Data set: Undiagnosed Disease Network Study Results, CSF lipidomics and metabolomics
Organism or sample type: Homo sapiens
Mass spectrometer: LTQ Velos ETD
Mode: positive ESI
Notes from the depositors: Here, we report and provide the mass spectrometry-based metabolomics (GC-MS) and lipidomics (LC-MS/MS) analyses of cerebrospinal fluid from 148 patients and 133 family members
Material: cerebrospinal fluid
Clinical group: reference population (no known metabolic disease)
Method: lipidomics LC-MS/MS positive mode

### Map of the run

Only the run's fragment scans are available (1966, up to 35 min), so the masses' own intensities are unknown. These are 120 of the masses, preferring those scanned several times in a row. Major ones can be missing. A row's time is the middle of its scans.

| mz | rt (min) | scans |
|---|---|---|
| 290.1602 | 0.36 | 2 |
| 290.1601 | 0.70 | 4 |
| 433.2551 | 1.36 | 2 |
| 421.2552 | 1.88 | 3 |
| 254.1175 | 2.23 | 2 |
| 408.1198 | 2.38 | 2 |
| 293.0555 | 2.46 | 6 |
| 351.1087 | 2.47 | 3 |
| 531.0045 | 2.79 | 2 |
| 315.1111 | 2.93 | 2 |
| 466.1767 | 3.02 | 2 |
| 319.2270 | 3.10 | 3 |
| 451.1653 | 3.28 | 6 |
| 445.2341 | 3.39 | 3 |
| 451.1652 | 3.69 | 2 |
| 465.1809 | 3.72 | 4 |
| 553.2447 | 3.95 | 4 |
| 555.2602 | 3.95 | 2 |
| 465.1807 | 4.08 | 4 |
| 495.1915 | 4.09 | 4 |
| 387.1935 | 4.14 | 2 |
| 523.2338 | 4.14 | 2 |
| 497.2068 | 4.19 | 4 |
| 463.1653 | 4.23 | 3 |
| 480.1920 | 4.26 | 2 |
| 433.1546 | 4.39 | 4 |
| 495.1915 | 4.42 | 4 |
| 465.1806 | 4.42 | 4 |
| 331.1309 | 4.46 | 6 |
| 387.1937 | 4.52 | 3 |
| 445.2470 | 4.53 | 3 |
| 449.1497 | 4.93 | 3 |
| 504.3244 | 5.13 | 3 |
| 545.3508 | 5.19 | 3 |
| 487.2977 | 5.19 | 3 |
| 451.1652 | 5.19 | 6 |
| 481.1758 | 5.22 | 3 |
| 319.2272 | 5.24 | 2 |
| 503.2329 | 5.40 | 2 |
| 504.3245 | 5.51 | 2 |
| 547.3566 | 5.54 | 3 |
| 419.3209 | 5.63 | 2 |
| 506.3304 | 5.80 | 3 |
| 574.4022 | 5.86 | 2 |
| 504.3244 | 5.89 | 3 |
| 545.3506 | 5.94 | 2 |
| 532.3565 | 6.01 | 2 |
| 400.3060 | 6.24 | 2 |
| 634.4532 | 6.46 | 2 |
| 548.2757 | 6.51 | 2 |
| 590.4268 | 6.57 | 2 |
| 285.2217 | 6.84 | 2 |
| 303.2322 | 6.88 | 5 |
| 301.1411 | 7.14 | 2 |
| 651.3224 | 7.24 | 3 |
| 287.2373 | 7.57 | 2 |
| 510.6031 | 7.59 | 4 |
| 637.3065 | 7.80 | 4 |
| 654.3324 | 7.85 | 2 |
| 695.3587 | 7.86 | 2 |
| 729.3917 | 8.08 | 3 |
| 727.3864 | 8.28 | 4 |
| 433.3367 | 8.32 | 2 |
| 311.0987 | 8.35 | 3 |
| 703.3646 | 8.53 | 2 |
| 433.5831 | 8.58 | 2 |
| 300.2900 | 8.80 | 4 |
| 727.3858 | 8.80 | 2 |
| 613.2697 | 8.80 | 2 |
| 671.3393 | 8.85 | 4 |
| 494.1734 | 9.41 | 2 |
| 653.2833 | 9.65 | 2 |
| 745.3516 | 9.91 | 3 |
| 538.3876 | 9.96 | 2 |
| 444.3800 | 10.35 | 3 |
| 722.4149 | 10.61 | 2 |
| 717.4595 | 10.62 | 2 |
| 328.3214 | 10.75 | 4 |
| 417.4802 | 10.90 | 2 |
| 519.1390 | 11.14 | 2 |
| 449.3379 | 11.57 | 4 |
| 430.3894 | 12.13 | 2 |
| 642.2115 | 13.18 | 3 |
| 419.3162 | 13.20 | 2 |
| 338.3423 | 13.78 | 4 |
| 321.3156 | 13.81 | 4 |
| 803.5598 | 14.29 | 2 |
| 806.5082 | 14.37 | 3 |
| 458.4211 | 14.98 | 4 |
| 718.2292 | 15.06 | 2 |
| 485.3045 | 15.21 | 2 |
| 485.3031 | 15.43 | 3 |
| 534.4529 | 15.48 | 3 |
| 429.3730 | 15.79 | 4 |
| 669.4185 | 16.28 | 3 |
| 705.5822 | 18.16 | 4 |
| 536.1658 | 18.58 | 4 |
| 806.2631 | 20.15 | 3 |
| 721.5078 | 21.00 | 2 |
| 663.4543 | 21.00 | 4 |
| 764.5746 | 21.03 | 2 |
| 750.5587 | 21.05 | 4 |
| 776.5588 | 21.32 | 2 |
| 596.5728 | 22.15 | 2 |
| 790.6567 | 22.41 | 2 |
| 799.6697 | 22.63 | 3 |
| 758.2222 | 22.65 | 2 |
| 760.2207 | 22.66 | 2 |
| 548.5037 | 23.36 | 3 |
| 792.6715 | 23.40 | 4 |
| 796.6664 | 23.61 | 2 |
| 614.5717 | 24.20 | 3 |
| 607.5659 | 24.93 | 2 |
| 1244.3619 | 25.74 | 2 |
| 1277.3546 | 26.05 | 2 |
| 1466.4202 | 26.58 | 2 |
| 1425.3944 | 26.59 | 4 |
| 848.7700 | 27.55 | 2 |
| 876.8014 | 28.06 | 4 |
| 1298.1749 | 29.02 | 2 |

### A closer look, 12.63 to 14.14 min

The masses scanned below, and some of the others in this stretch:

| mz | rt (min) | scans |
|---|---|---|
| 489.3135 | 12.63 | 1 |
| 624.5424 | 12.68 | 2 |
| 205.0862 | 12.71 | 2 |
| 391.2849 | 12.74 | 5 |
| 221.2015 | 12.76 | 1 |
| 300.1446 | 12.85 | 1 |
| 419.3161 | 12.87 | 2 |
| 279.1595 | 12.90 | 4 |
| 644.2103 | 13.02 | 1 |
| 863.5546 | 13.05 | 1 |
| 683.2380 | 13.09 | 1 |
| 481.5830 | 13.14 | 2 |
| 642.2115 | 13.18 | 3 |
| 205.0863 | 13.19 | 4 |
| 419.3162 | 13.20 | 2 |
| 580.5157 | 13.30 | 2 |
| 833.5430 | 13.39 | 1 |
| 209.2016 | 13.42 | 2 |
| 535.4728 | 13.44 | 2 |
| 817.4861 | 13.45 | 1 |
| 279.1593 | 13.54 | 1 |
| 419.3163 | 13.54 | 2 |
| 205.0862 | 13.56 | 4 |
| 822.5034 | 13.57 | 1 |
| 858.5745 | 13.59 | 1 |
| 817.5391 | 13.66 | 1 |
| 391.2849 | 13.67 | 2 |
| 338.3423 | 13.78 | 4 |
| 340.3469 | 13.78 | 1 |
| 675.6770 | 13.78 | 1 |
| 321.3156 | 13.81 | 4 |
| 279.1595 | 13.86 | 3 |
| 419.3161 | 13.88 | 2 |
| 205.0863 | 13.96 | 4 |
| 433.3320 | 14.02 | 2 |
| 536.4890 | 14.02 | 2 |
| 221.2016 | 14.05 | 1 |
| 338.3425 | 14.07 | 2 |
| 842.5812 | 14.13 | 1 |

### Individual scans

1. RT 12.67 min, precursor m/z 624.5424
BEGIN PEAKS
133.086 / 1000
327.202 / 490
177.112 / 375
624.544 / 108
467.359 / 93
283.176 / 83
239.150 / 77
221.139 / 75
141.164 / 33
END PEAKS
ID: Ion formula probably C34H74NO8+. Estimated probability 0.52.
Chance of each structure for C34H70O8 [M+NH4]+:
  CCCCCCCCCCOCCOCCOCCOCCOCCOCCOCCOCCCCCCCCCC 29%
  none of these 71%
Annotated peaks:
  239.150 = C10H23O6+
  283.176 = C12H27O7+
  327.202 = C14H31O8+
  467.359 = C24H51O8+
  624.544 = C34H74NO8+ precursor

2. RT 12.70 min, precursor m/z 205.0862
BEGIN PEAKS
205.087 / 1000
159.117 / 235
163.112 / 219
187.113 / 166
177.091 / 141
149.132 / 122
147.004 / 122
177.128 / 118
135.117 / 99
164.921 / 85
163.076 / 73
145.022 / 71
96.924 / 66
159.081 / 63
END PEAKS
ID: Ion formula probably C12H13O3+. This scan alone may not settle the call.

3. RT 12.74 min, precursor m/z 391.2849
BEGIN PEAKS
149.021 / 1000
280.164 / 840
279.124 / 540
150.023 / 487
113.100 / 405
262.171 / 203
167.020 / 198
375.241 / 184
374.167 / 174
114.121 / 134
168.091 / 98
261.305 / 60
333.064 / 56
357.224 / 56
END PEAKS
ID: Ion formula probably C24H39O4+. Much of the strong signal is not assigned to this ion.

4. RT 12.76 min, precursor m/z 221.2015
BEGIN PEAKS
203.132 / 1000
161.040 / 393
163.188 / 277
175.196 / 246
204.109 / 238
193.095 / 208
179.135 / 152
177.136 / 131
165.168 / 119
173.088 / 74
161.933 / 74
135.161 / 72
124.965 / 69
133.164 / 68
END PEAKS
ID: Ion formula probably C14H25N2+. This scan alone may not settle the call.

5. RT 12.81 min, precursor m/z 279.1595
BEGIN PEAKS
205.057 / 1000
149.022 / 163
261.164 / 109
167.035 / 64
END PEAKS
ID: Ion formula C16H23O4+; adduct and structure open. This scan alone may not settle the call. Much of the strong signal is not assigned to this ion.

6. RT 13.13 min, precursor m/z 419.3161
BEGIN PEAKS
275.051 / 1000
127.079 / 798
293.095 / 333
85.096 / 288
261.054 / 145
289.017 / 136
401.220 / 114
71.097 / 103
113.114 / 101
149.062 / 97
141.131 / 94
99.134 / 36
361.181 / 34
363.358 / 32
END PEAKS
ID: Ion formula C26H43O4+; adduct and structure open. This scan alone may not settle the call. Much of the strong signal is not assigned to this ion.

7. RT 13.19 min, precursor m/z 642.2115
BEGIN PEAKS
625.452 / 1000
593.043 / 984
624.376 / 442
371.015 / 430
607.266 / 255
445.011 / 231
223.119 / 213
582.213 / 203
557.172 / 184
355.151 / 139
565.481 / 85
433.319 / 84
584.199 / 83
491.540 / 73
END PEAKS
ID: Likely siloxane background ion. This scan alone may not settle the call. Estimated probability 0.93.

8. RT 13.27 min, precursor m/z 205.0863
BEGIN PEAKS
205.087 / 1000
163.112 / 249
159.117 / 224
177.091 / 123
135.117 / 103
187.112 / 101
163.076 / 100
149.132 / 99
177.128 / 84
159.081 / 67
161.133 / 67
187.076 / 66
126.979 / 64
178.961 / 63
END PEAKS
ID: Ion formula probably C12H13O3+. This scan alone may not settle the call.

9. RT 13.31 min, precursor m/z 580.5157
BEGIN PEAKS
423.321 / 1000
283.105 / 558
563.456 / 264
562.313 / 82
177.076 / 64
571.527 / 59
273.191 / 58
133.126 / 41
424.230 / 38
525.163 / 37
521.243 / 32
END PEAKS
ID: Ion formula probably C32H70NO7+. This scan alone may not settle the call.

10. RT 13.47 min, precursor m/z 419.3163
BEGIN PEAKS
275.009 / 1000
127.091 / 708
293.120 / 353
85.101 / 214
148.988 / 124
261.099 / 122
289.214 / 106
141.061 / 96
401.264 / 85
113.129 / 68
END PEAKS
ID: Ion formula C26H43O4+; adduct and structure open. This scan alone may not settle the call. Much of the strong signal is not assigned to this ion.

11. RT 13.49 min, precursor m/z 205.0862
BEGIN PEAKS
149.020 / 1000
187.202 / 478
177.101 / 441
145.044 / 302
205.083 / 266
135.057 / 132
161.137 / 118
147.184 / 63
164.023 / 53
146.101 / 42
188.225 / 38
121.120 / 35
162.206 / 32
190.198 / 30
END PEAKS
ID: Ion formula probably C12H13O3+. This scan alone may not settle the call. Much of the strong signal is not assigned to this ion.

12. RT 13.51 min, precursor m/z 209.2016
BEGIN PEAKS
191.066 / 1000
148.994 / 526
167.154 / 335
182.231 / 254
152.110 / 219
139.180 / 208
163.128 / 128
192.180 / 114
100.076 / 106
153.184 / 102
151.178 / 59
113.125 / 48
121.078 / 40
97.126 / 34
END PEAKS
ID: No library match. Formula: undetermined. Losses from the precursor: C3H6 to 167.154.

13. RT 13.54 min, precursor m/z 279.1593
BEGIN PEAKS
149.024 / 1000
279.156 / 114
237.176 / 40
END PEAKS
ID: [M+H]+ of C16H22O4; a weak lead is Dibutyl phthalate, CCCCOC(=O)c1ccccc1C(=O)OCCCC or something close to it. Estimated probability 0.51. Class: Benzene and substituted derivatives.
Annotated peaks:
  149.024 = C8H5O3+
  279.156 = C16H23O4+ precursor

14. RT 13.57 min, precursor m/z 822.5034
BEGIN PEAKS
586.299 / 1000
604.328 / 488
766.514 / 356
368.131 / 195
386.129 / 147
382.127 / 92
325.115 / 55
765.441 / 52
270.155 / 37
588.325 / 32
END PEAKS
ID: Likely formula C48H69N3O7 ([M+Na]+, ion C48H69N3NaO7+). This scan alone may not settle the call. Estimated probability 0.83.
Chance of each structure for C48H69N3O7 [M+Na]+:
  CC(C)(C)c1cc(Cn2c(=O)n(Cc3cc(C(C)(C)C)c(O)c(C(C)(C)C)c3)c(=O)n(Cc3cc(C(C)(C)C)c(O)c(C(C)(C)CO)c3)c2=O)cc(C(C)(C)C)c1O (in silico) 5%
  CC(C)(C)c1cc(Cn2c(=O)n(Cc3cc(C(C)(C)C)c(O)c(C(C)(C)C)c3)c(=O)n(C(O)c3cc(C(C)(C)C)c(O)c(C(C)(C)C)c3)c2=O)cc(C(C)(C)C)c1O (in silico) 3%
  CC(C)(C)c1cc(Cn2c(=O)n(Cc3cc(C(C)(C)C)c(O)c(C(C)(C)C)c3)c(=O)n(Cc3cc(C(C)(C)C)c(O)c(C(C)(C)C)c3O)c2=O)cc(C(C)(C)C)c1O (in silico) 3%
  none of these 89%
Annotated peaks:
  325.115 = C16H18N2NaO4+
  368.131 = C27H16N2+•
  382.127 = C19H21NNaO6+

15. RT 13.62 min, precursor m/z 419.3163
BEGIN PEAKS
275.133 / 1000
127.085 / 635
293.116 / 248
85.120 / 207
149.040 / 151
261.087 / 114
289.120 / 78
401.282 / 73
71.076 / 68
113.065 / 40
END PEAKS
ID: Ion formula probably C26H43O4+. This scan alone may not settle the call. Much of the strong signal is not assigned to this ion.

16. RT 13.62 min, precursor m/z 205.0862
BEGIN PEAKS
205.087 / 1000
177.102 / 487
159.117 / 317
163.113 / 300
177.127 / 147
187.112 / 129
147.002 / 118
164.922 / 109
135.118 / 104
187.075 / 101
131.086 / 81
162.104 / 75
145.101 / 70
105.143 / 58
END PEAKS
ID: Ion formula probably C12H13O3+. This scan alone may not settle the call.

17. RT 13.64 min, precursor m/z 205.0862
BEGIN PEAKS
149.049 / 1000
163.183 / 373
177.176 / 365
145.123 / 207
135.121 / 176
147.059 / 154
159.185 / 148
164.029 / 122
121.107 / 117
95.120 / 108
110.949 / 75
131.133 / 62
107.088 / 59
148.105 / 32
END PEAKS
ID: Ion formula C12H13O3+; adduct and structure open. This scan alone may not settle the call. Much of the strong signal is not assigned to this ion.

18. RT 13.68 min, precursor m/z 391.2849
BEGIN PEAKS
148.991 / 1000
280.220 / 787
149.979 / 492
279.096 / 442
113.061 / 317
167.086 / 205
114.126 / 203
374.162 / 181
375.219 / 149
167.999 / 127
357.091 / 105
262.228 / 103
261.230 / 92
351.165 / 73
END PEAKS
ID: Ion formula probably C24H39O4+. This scan alone may not settle the call. Much of the strong signal is not assigned to this ion.

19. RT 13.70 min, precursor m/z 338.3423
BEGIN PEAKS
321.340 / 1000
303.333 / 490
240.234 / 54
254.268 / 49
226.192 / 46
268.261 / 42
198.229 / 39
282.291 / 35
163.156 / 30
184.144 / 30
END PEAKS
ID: Ion formula probably C22H44NO+. Estimated probability 0.68.

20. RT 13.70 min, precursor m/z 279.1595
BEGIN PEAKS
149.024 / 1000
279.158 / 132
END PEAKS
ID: Likely formula C16H22O4 ([M+H]+, ion C16H23O4+). Estimated probability 0.78.
Chance of each structure for C16H22O4 [M+H]+:
  Dibutyl phthalate, CCCCOC(=O)c1ccccc1C(=O)OCCCC 30%
  Octyl hydrogen phthalate, CCCCCCCCOC(=O)c1ccccc1C(=O)O 6%
  Diisobutyl phthalate, CC(C)COC(=O)c1ccccc1C(=O)OCC(C)C 6%
  none of these 58%
Annotated peaks:
  149.024 = C8H5O3+
  279.158 = C16H23O4+ precursor

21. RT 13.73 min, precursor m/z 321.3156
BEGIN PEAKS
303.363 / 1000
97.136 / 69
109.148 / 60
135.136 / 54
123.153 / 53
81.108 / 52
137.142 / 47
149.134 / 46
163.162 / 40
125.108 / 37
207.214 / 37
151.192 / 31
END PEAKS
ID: Ion formula C22H41O+; adduct and structure open. This scan alone may not settle the call. Much of the strong signal is not assigned to this ion.

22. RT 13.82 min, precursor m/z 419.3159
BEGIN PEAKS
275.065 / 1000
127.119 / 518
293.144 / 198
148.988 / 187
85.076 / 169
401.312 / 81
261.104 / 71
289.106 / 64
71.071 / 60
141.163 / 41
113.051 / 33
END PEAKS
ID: Ion formula probably C26H43O4+. This scan alone may not settle the call. Much of the strong signal is not assigned to this ion.

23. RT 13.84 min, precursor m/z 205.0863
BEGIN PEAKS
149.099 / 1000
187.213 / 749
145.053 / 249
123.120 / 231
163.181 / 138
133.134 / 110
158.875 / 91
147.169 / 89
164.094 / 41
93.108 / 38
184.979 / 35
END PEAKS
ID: Ion formula C12H13O3+; adduct and structure open. This scan alone may not settle the call. Much of the strong signal is not assigned to this ion.

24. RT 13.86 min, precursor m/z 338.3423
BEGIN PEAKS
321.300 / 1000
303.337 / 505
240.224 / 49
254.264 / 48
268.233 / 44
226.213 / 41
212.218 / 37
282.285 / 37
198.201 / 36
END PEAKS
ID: Ion formula probably C22H44NO+. This scan alone may not settle the call.

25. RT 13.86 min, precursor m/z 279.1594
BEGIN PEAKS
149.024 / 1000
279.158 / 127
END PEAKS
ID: Likely formula C16H22O4 ([M+H]+, ion C16H23O4+). Estimated probability 0.78. Class: Benzene and substituted derivatives.
Annotated peaks:
  149.024 = C8H5O3+
  279.158 = C16H23O4+ precursor

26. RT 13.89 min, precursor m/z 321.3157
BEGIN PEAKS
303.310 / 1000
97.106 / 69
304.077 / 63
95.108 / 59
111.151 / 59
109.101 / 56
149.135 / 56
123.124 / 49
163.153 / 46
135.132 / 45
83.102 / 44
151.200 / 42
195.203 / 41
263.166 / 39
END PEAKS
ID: Ion formula C22H41O+; adduct and structure open. This scan alone may not settle the call.

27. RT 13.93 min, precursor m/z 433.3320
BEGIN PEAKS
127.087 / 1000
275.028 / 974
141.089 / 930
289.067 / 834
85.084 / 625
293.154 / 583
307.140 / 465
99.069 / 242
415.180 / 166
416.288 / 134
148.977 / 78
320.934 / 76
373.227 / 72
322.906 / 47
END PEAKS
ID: Ion formula probably C27H45O4+. This scan alone may not settle the call. Much of the strong signal is not assigned to this ion.

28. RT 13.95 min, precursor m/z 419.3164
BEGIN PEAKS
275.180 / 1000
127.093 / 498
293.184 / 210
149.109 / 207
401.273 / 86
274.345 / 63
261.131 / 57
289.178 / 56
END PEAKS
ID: Ion formula probably C26H43O4+. This scan alone may not settle the call. Much of the strong signal is not assigned to this ion.

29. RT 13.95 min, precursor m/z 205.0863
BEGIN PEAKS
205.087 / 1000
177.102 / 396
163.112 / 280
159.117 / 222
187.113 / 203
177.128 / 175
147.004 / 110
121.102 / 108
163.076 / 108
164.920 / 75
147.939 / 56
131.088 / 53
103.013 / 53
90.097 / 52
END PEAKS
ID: Ion formula C12H13O3+; adduct and structure open. This scan alone may not settle the call.

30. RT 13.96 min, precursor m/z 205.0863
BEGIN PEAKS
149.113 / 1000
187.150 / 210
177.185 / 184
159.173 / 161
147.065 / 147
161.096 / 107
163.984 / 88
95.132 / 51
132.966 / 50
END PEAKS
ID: Ion formula C12H13O3+; adduct and structure open. This scan alone may not settle the call. Much of the strong signal is not assigned to this ion.

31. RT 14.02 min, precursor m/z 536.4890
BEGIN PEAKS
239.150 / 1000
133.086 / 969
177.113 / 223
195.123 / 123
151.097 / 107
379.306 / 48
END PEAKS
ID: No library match. Formula: undetermined. Small ions: 151.097 C6H15O4+, 133.086 C6H13O3+. Commonly read as 133.086 (polyethylene glycol unit), though other structures fit.

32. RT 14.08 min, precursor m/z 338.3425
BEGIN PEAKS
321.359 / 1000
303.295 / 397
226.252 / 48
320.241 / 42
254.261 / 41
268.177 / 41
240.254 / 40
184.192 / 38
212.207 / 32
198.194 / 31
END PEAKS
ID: Ion formula probably C22H44NO+. This scan alone may not settle the call. Much of the strong signal is not assigned to this ion.

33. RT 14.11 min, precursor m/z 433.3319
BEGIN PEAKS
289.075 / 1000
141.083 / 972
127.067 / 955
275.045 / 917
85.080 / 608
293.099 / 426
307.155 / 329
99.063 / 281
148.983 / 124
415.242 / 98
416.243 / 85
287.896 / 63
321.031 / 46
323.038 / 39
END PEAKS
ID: Ion formula probably C27H45O4+. This scan alone may not settle the call. Much of the strong signal is not assigned to this ion.

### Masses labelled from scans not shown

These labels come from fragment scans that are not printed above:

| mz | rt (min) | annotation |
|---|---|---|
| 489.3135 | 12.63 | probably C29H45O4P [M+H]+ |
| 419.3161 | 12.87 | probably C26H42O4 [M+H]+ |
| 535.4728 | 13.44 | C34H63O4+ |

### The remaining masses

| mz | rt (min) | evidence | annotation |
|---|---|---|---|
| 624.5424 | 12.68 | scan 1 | tentatively C34H74NO8+ |
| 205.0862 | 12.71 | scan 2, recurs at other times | tentatively C12H13O3+ (perhaps background, or a peak's tail) |
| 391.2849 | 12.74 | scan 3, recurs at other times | tentatively C24H39O4+ (the spectrum may be mixed) (perhaps background, or a peak's tail) |
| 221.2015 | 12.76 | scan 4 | tentatively C14H25N2+ |
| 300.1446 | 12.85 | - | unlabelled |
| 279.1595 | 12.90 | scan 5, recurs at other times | probably C16H23O4+ (the spectrum may be mixed) (perhaps background, or a peak's tail) |
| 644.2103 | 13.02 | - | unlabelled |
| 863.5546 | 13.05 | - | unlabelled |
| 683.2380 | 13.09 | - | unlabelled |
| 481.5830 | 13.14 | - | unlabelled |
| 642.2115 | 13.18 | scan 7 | probably a siloxane background ion |
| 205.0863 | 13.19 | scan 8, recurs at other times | tentatively C12H13O3+ (perhaps background, or a peak's tail) |
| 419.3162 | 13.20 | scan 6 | probably C26H43O4+ (the spectrum may be mixed) |
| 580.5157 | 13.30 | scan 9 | tentatively C32H70NO7+ |
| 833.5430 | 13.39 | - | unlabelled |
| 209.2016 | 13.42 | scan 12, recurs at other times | unlabelled (perhaps background, or a peak's tail) |
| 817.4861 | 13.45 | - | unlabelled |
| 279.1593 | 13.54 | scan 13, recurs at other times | tentatively Dibutyl phthalate or an isomer, C16H22O4 [M+H]+, usually a lab contaminant (perhaps background, or a peak's tail) |
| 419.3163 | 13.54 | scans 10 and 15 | probably C26H43O4+ (the spectrum may be mixed) |
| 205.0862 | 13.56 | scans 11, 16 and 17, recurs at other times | tentatively C12H13O3+ (the spectrum may be mixed) (perhaps background, or a peak's tail) |
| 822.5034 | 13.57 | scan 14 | probably C48H69N3O7 [M+Na]+ |
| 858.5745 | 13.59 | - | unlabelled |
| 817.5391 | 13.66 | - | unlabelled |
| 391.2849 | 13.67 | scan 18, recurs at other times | tentatively C24H39O4+ (the spectrum may be mixed) (perhaps background, or a peak's tail) |
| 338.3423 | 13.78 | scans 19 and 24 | tentatively C22H44NO+ |
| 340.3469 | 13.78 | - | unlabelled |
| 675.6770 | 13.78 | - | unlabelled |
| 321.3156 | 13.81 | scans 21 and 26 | probably C22H41O+ (the spectrum may be mixed) |
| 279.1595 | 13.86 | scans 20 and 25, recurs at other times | probably C16H22O4 [M+H]+ (perhaps background, or a peak's tail) |
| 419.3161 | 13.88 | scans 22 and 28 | tentatively C26H43O4+ (the spectrum may be mixed) |
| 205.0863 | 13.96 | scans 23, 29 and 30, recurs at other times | probably C12H13O3+ (the spectrum may be mixed) (perhaps background, or a peak's tail) |
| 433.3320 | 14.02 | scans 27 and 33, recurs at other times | tentatively C27H45O4+ (the spectrum may be mixed) (perhaps background, or a peak's tail) |
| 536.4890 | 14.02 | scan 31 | unlabelled |
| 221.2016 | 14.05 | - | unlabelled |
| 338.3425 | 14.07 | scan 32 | tentatively C22H44NO+ (the spectrum may be mixed) |
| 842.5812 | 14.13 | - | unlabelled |